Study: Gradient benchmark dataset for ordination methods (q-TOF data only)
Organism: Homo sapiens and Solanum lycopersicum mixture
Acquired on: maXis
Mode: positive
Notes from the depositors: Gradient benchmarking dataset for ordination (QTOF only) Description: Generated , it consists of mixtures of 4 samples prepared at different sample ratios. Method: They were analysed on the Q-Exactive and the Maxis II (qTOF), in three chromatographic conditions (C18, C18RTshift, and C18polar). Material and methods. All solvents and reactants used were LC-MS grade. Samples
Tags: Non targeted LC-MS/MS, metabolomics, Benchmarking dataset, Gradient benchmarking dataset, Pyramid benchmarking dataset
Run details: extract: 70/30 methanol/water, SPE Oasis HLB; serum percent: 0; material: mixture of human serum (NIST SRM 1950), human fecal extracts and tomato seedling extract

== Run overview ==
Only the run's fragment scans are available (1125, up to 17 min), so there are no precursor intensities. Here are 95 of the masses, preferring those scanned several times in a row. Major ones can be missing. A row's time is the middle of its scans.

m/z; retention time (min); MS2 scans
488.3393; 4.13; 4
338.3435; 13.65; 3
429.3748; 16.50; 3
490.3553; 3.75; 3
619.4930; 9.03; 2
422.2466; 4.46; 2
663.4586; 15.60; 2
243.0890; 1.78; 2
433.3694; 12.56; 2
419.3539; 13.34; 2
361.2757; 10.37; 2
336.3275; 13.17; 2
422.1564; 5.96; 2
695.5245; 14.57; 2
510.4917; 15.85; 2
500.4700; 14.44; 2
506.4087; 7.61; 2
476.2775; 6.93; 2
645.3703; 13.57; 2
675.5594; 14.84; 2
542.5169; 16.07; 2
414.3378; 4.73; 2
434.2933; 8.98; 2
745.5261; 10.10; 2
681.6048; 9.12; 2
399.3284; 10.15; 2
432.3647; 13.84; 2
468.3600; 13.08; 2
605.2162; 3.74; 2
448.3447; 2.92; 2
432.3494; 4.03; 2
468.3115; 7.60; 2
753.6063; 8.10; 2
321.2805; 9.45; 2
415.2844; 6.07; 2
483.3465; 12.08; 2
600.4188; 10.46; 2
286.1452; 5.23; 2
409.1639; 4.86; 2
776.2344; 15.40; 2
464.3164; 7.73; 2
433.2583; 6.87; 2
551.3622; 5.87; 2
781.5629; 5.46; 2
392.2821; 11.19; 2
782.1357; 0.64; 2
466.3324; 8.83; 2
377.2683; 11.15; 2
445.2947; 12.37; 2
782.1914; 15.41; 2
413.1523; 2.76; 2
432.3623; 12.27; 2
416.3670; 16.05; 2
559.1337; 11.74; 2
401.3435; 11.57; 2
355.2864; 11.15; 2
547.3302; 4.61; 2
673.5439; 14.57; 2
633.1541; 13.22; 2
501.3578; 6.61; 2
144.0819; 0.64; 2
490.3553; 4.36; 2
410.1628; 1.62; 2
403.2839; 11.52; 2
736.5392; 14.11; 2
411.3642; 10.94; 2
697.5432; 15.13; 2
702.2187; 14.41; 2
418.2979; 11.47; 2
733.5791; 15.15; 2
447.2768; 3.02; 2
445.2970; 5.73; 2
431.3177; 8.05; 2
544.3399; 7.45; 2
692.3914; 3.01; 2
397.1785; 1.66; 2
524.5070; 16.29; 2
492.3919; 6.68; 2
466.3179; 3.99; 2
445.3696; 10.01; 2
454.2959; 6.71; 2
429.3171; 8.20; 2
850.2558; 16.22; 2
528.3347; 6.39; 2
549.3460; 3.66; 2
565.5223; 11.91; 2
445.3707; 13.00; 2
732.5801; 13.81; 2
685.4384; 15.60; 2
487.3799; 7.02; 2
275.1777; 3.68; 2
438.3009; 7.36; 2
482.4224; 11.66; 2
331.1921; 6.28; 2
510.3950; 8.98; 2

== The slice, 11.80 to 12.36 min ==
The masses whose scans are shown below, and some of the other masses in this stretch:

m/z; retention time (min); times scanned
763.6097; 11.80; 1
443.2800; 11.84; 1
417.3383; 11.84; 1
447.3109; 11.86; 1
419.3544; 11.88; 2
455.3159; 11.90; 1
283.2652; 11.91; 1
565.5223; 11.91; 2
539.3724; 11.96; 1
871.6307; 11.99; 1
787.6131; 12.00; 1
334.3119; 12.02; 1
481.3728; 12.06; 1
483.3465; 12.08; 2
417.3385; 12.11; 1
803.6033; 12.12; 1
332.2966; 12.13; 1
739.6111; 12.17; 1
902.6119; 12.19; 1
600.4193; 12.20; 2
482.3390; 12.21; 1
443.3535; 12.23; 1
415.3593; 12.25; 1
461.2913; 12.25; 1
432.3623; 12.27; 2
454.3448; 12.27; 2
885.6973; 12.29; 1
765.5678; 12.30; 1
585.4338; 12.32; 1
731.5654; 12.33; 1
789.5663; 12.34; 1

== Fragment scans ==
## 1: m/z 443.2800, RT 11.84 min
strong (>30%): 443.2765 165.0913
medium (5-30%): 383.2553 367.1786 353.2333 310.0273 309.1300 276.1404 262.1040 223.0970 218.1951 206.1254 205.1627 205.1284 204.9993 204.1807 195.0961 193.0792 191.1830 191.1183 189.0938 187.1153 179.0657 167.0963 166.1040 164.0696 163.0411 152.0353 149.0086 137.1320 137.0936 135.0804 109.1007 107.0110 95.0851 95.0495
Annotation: Best ion formula, uncertain: C25H40NaO5+. This scan alone may not settle the call.
Fragment ions: 443.2765: C25H40NaO5+ (precursor) | 383.2553: C23H36NaO3+ loss of C2H4O2 | 353.2333: C20H33O5+ loss of C5H7Na | 223.0970: C12H15O4+ | 165.0913: C10H13O2+ | 137.1320: C10H17+ | 137.0936: C7H14NaO+ | 135.0804: C9H11O+ | 109.1007: C8H13+ | 107.0110: C4H4NaO2+ | 95.0851: C7H11+ | 95.0495: C6H7O+

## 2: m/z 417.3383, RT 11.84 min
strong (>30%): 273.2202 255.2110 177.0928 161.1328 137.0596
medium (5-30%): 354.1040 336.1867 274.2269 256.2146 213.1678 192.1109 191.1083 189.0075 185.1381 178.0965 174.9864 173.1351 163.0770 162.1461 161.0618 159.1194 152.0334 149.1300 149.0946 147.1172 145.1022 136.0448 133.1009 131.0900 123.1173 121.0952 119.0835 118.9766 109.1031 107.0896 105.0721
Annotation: Tentatively Tigogenin, CC1CCC2(OC1)OC1CC3C4CCC5CC(O)CCC5(C)C4CCC3(C)C1C2C or a related isomer (C27H44O3, [M+H]+). This scan alone may not settle the call.
Structure candidates for C27H44O3 [M+H]+, most likely first: Tigogenin, CC1CCC2(OC1)OC1CC3C4CCC5CC(O)CCC5(C)C4CCC3(C)C1C2C: 34% | CC1CCC2(OC1)OC1CC3C4CCC5CCC(O)CC5(C)C4CCC3(C)C1C2C: 16% | CC1=C(CCC(C)CO)OC2CC3C4CCC5CC(O)CCC5(C)C4CCC3(C)C12: 9% | CC1CCC2(OC1)OC1CC3C4CCC5CCCCC5(C)C4CC(O)C3(C)C1C2C: 7% | CC1COC2(CC3C(CC4C5CCC6CC(O)CCC6(C)C5CCC34C)O2)C(C)C1: 5% | not listed: 29%
Fragment ions: 273.2202: C19H29O+ loss of C8H16O2 | 255.2110: C19H27+ loss of C8H18O3 | 161.1328: C12H17+ | 147.1172: C11H15+ | 145.1022: C11H13+ | 137.0596: C8H9O2+ | 133.1009: C10H13+ | 123.1173: C9H15+

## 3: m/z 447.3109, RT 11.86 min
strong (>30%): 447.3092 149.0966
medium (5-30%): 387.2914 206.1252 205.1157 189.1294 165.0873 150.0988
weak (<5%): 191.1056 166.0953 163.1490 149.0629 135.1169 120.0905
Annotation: Best ion formula, uncertain: C25H44NaO5+.
Fragment ions: 447.3092: C25H44NaO5+ (precursor) | 387.2914: C25H39O3+ | 163.1490: C12H19+ | 149.0966: C10H13O+ | 135.1169: C10H15+

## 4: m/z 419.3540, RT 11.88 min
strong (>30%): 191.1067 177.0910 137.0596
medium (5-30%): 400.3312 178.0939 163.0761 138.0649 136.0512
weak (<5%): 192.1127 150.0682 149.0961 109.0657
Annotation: Tentatively Cc1cc(O)cc2c1OC(C)(CCCC(C)CCCC(C)CCCC(C)CO)CC2 or a related isomer (C27H46O3, [M+H]+).
Structure candidates for C27H46O3 [M+H]+, most likely first: Cc1cc(O)cc2c1OC(C)(CCCC(C)CCCC(C)CCCC(C)CO)CC2: 49% | not listed: 51%
Fragment ions: 191.1067: C12H15O2+ | 177.0910: C11H13O2+ | 163.0761: C10H11O2+ | 149.0961: C10H13O+ | 137.0596: C8H9O2+ | 109.0657: C7H9O+

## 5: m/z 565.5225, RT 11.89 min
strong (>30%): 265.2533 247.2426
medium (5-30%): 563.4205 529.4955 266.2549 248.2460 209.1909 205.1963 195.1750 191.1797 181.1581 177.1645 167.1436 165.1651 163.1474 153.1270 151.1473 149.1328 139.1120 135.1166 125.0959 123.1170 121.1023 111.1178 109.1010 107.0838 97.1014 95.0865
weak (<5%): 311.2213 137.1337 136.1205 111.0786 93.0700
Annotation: Composition C36H69O4+; not identified further.
Fragment ions: 529.4955: C36H65O2+ loss of 2 H2O | 311.2213: C18H31O4+ | 265.2533: C18H33O+ | 247.2426: C18H31+ | 209.1909: C14H25O+ | 205.1963: C15H25+ | 195.1750: C13H23O+ | 191.1797: C14H23+ | 181.1581: C12H21O+ | 177.1645: C13H21+ | 167.1436: C11H19O+ | 163.1474: C12H19+ | 153.1270: C10H17O+ | 151.1473: C11H19+ | 149.1328: C11H17+ | 139.1120: C9H15O+ | 135.1166: C10H15+ | 125.0959: C8H13O+ | 123.1170: C9H15+ | 121.1023: C9H13+ | 111.1178: C8H15+ | 109.1010: C8H13+ | 97.1014: C7H13+ | 95.0865: C7H11+ | 93.0700: C7H9+

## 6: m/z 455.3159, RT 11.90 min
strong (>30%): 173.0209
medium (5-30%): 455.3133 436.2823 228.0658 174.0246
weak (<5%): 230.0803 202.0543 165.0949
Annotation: Best ion formula, uncertain: C27H44NaO4+.
Fragment ions: 455.3133: C27H44NaO4+ (precursor) | 173.0209: C8H6NaO3+

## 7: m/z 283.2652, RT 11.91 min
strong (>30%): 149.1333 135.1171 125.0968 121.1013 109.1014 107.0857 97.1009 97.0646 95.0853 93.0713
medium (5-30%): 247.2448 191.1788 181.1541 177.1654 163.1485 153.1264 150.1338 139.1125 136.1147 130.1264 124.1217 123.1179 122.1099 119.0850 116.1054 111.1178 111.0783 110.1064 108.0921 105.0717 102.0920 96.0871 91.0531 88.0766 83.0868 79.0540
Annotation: Likely formula C18H34O2 ([M+H]+, ion C18H35O2+).
Fragment ions: 149.1333: C11H17+ | 139.1125: C9H15O+ loss of C9H20O | 135.1171: C10H15+ | 125.0968: C8H13O+ loss of C10H22O | 123.1179: C9H15+ loss of C9H20O2 | 121.1013: C9H13+ | 119.0850: C9H11+ | 111.1178: C8H15+ loss of C10H20O2 | 109.1014: C8H13+ loss of C10H22O2 | 107.0857: C8H11+ | 97.1009: C7H13+ loss of C11H22O2 | 97.0646: C6H9O+ loss of C12H26O | 95.0853: C7H11+ loss of C11H24O2 | 79.0540: C6H7+

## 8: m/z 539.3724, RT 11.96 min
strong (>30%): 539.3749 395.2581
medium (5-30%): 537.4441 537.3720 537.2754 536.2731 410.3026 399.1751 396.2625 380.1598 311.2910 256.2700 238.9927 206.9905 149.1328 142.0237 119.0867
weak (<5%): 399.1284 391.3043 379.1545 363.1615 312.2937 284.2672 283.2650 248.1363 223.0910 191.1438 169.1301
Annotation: Likely formula C32H52O5 ([M+Na]+, ion C32H52NaO5+). This scan alone may not settle the call.
Structure candidates for C32H52O5 [M+Na]+, most likely first: CCCCCCCC(=O)OC1CCC2(C)C(CCC3C2CC(=O)C2(C)C(C(C)CCC(=O)O)CCC32)C1 (in silico): 11% | not listed: 89%
Fragment ions: 539.3749: C32H52NaO5+ (precursor) | 395.2581: C24H36NaO3+ loss of C8H16O2 | 283.2650: C18H35O2+ | 191.1438: C13H19O+ | 149.1328: C11H17+

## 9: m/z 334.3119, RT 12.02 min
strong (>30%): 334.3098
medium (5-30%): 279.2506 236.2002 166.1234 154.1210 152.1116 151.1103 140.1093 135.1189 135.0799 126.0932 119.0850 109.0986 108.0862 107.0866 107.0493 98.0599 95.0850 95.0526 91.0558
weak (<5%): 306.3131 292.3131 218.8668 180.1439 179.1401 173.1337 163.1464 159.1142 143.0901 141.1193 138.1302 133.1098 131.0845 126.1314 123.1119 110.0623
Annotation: Best ion formula, uncertain: C22H40NO+.

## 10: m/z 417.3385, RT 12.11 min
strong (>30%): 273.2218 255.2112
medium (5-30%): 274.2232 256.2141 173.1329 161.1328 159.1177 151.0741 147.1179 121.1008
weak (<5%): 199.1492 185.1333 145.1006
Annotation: [M+H]+ of C27H44O3. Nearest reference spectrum Tigogenin, CC1CCC2(OC1)OC1CC3C4CCC5CC(O)CCC5(C)C4CCC3(C)C1C2C; the fit is partial, so an isomer is as likely.
Fragment ions: 273.2218: C19H29O+ loss of C8H16O2 | 255.2112: C19H27+ loss of C8H18O3 | 199.1492: C15H19+ | 173.1329: C13H17+ | 161.1328: C12H17+ | 159.1177: C12H15+ | 147.1179: C11H15+ | 145.1006: C11H13+ | 121.1008: C9H13+

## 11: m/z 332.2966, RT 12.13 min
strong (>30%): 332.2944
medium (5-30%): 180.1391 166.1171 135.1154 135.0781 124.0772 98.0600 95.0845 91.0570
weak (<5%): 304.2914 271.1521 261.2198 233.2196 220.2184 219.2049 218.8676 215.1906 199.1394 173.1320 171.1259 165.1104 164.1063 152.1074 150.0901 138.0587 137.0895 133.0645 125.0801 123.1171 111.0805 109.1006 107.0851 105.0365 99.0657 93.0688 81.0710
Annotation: Best ion formula, uncertain: C22H38NO+.

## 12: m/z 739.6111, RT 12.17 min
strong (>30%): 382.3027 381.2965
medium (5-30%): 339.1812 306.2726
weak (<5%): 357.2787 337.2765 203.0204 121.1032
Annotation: Best ion formula, uncertain: C42H84NaO8+.
Fragment ions: 381.2965: C21H42NaO4+

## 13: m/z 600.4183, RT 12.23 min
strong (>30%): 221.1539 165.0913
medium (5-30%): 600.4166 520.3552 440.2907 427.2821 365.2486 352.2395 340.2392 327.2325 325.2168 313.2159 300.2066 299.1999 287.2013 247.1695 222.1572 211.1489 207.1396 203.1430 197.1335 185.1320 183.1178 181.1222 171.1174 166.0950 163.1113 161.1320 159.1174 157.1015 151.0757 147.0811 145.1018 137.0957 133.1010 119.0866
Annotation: By mass alone: 171.1174 C13H15+, 161.1320 C12H17+, 159.1174 C12H15+, 157.1015 C12H13+, 145.1018 C11H13+, 133.1010 C10H13+.

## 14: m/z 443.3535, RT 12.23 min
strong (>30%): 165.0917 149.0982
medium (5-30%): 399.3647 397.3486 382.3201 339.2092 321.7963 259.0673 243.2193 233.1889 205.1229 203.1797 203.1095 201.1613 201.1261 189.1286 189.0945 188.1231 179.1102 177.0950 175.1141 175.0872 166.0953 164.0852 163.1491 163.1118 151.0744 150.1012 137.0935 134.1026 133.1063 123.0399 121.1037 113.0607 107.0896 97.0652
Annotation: Composition C29H47O3+; not identified further. Class: Prenol lipids.
Fragment ions: 399.3647: C28H47O+ loss of CO2 | 397.3486: C28H45O+ loss of CH2O2 | 233.1889: C16H25O+ | 205.1229: C13H17O2+ | 203.1797: C15H23+ | 189.1286: C13H17O+ | 165.0917: C10H13O2+ | 163.1491: C12H19+ | 163.1118: C11H15O+ | 113.0607: C6H9O2+ | 97.0652: C6H9O+

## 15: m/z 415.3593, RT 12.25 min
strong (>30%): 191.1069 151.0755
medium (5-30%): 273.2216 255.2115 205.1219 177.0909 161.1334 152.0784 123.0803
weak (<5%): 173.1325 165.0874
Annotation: Best ion formula, uncertain: C28H47O2+.
Structure candidates for C28H46O2 [M+H]+, most likely first: CC(C)=CCCC(C)CCCC(C)CCCC1(C)CCc2cc(O)c(C)c(C)c2O1: 24% | CC(C)=CCCC(C)CCCC(C)CCCC1(C)CCc2c(C)c(O)cc(C)c2O1: 13% | not listed: 63%
Fragment ions: 273.2216: C19H29O+ loss of C9H18O | 255.2115: C19H27+ loss of C9H20O2 | 205.1219: C13H17O2+ | 191.1069: C12H15O2+ | 177.0909: C11H13O2+ | 173.1325: C13H17+ | 161.1334: C12H17+ | 151.0755: C9H11O2+ | 123.0803: C8H11O+

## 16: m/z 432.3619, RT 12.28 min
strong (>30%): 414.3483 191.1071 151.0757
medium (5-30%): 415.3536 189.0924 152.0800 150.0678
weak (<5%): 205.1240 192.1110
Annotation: Tentative formulas, best first: C26H46N3O2+ 0.71. Top candidate: [M+H]+ of C26H45N3O2. Under C26H46N3O2+: fragment formulas: 414.3483 C26H44N3O+, 191.1071 C12H15O2+, 151.0757 C9H11O2+. Neutral losses: H2O to 414.3483.

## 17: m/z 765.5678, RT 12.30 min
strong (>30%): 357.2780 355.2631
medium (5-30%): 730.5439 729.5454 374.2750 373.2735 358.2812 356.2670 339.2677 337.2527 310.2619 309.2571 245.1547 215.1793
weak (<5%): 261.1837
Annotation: Best ion formula, uncertain: C48H77O7+.
Structure candidates for C48H76O7 [M+H]+, most likely first: CC(CCC(=O)OC1CCC2(C)C(CCC3C2CC(O)C2(C)C(C(C)CCC(=O)O)CCC32)C1)C1CCC2C3CCC4CC(O)CCC4(C)C3CC(=O)C12C: 15% | not listed: 85%
Fragment ions: 729.5454: C48H73O5+ loss of 2 H2O | 373.2735: C24H37O3+ | 357.2780: C24H37O2+ | 355.2631: C24H35O2+ | 339.2677: C24H35O+ | 337.2527: C24H33O+ | 309.2571: C23H33+ | 261.1837: C17H25O2+ | 245.1547: C16H21O2+ | 215.1793: C16H23+

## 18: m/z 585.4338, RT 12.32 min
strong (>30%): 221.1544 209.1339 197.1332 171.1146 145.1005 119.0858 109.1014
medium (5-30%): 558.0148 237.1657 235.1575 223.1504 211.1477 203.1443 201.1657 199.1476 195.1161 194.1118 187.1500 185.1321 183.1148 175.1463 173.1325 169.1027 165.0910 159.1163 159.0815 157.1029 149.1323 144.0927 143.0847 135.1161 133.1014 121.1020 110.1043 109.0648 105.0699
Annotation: Likely formula C40H56O3 ([M+H]+, ion C40H57O3+). Class: Prenol lipids.
Structure candidates for C40H56O3 [M+H]+, most likely first: Antheraxanthin, CC(C=CC=C(C)C=CC1=C(C)CC(O)CC1(C)C)=CC=CC=C(C)C=CC=C(C)C=CC12OC1(C)CC(O)CC2(C)C: 24% | capsanthin, CC(C=CC=C(C)C=CC(=O)C1(C)CC(O)CC1(C)C)=CC=CC=C(C)C=CC=C(C)C=CC1=C(C)CC(O)CC1(C)C: 21% | CC(=O)CCCC(C)(C)C(=O)C=CC(C)=CC=CC(C)=CC=CC=C(C)C=CC=C(C)C=CC12OC1(C)CCCC2(C)C: 4% | not listed: 51%
Fragment ions: 221.1544: C14H21O2+ | 211.1477: C16H19+ | 209.1339: C16H17+ | 203.1443: C14H19O+ | 199.1476: C15H19+ | 197.1332: C15H17+ | 195.1161: C15H15+ | 185.1321: C14H17+ | 173.1325: C13H17+ | 165.0910: C10H13O2+ | 159.1163: C12H15+ | 159.0815: C11H11O+ | 149.1323: C11H17+ | 145.1005: C11H13+ | 144.0927: C11H12+• | 143.0847: C11H11+ | 135.1161: C10H15+ | 133.1014: C10H13+ | 121.1020: C9H13+ | 119.0858: C9H11+ | 109.1014: C8H13+ | 109.0648: C7H9O+ | 105.0699: C8H9+

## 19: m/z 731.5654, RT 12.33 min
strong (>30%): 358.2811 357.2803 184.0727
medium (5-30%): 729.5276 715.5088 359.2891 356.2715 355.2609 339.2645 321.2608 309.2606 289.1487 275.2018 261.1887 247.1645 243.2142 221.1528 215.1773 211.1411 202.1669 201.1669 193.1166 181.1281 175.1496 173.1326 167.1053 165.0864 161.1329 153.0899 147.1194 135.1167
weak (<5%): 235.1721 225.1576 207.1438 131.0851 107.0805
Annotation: By mass alone: 173.1326 C13H17+, 161.1329 C12H17+, 135.1167 C10H15+.

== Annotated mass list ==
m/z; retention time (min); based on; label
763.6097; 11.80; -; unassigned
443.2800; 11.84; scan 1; tentatively C25H40NaO5+
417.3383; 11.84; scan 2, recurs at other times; tentatively Tigogenin or an isomer, C27H44O3 [M+H]+ (perhaps background, or a peak's tail)
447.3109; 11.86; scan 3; tentatively C25H44NaO5+
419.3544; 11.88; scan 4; tentatively Cc1cc(O)cc2c1OC(C)(CCCC(C)CCCC(C)CCCC(C)CO)CC2 or an isomer, C27H46O3 [M+H]+
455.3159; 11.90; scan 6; tentatively C27H44NaO4+
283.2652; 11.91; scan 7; probably C18H34O2 [M+H]+
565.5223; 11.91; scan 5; C36H69O4+
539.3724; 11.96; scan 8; probably C32H52O5 [M+Na]+
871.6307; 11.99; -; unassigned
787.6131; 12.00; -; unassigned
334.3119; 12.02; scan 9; tentatively C22H40NO+
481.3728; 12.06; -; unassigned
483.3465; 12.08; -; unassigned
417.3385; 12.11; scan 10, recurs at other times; tentatively Tigogenin or an isomer, C27H44O3 [M+H]+ (perhaps background, or a peak's tail)
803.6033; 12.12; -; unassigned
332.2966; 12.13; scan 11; tentatively C22H38NO+
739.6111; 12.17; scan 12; tentatively C42H84NaO8+
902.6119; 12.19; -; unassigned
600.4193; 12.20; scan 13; unassigned
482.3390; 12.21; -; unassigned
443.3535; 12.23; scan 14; C29H47O3+
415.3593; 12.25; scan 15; tentatively C28H47O2+
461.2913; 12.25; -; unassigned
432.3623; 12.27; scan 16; unassigned
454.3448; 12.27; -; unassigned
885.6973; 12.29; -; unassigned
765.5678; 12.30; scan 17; tentatively C48H77O7+
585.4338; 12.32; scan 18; probably C40H56O3 [M+H]+
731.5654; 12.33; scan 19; unassigned
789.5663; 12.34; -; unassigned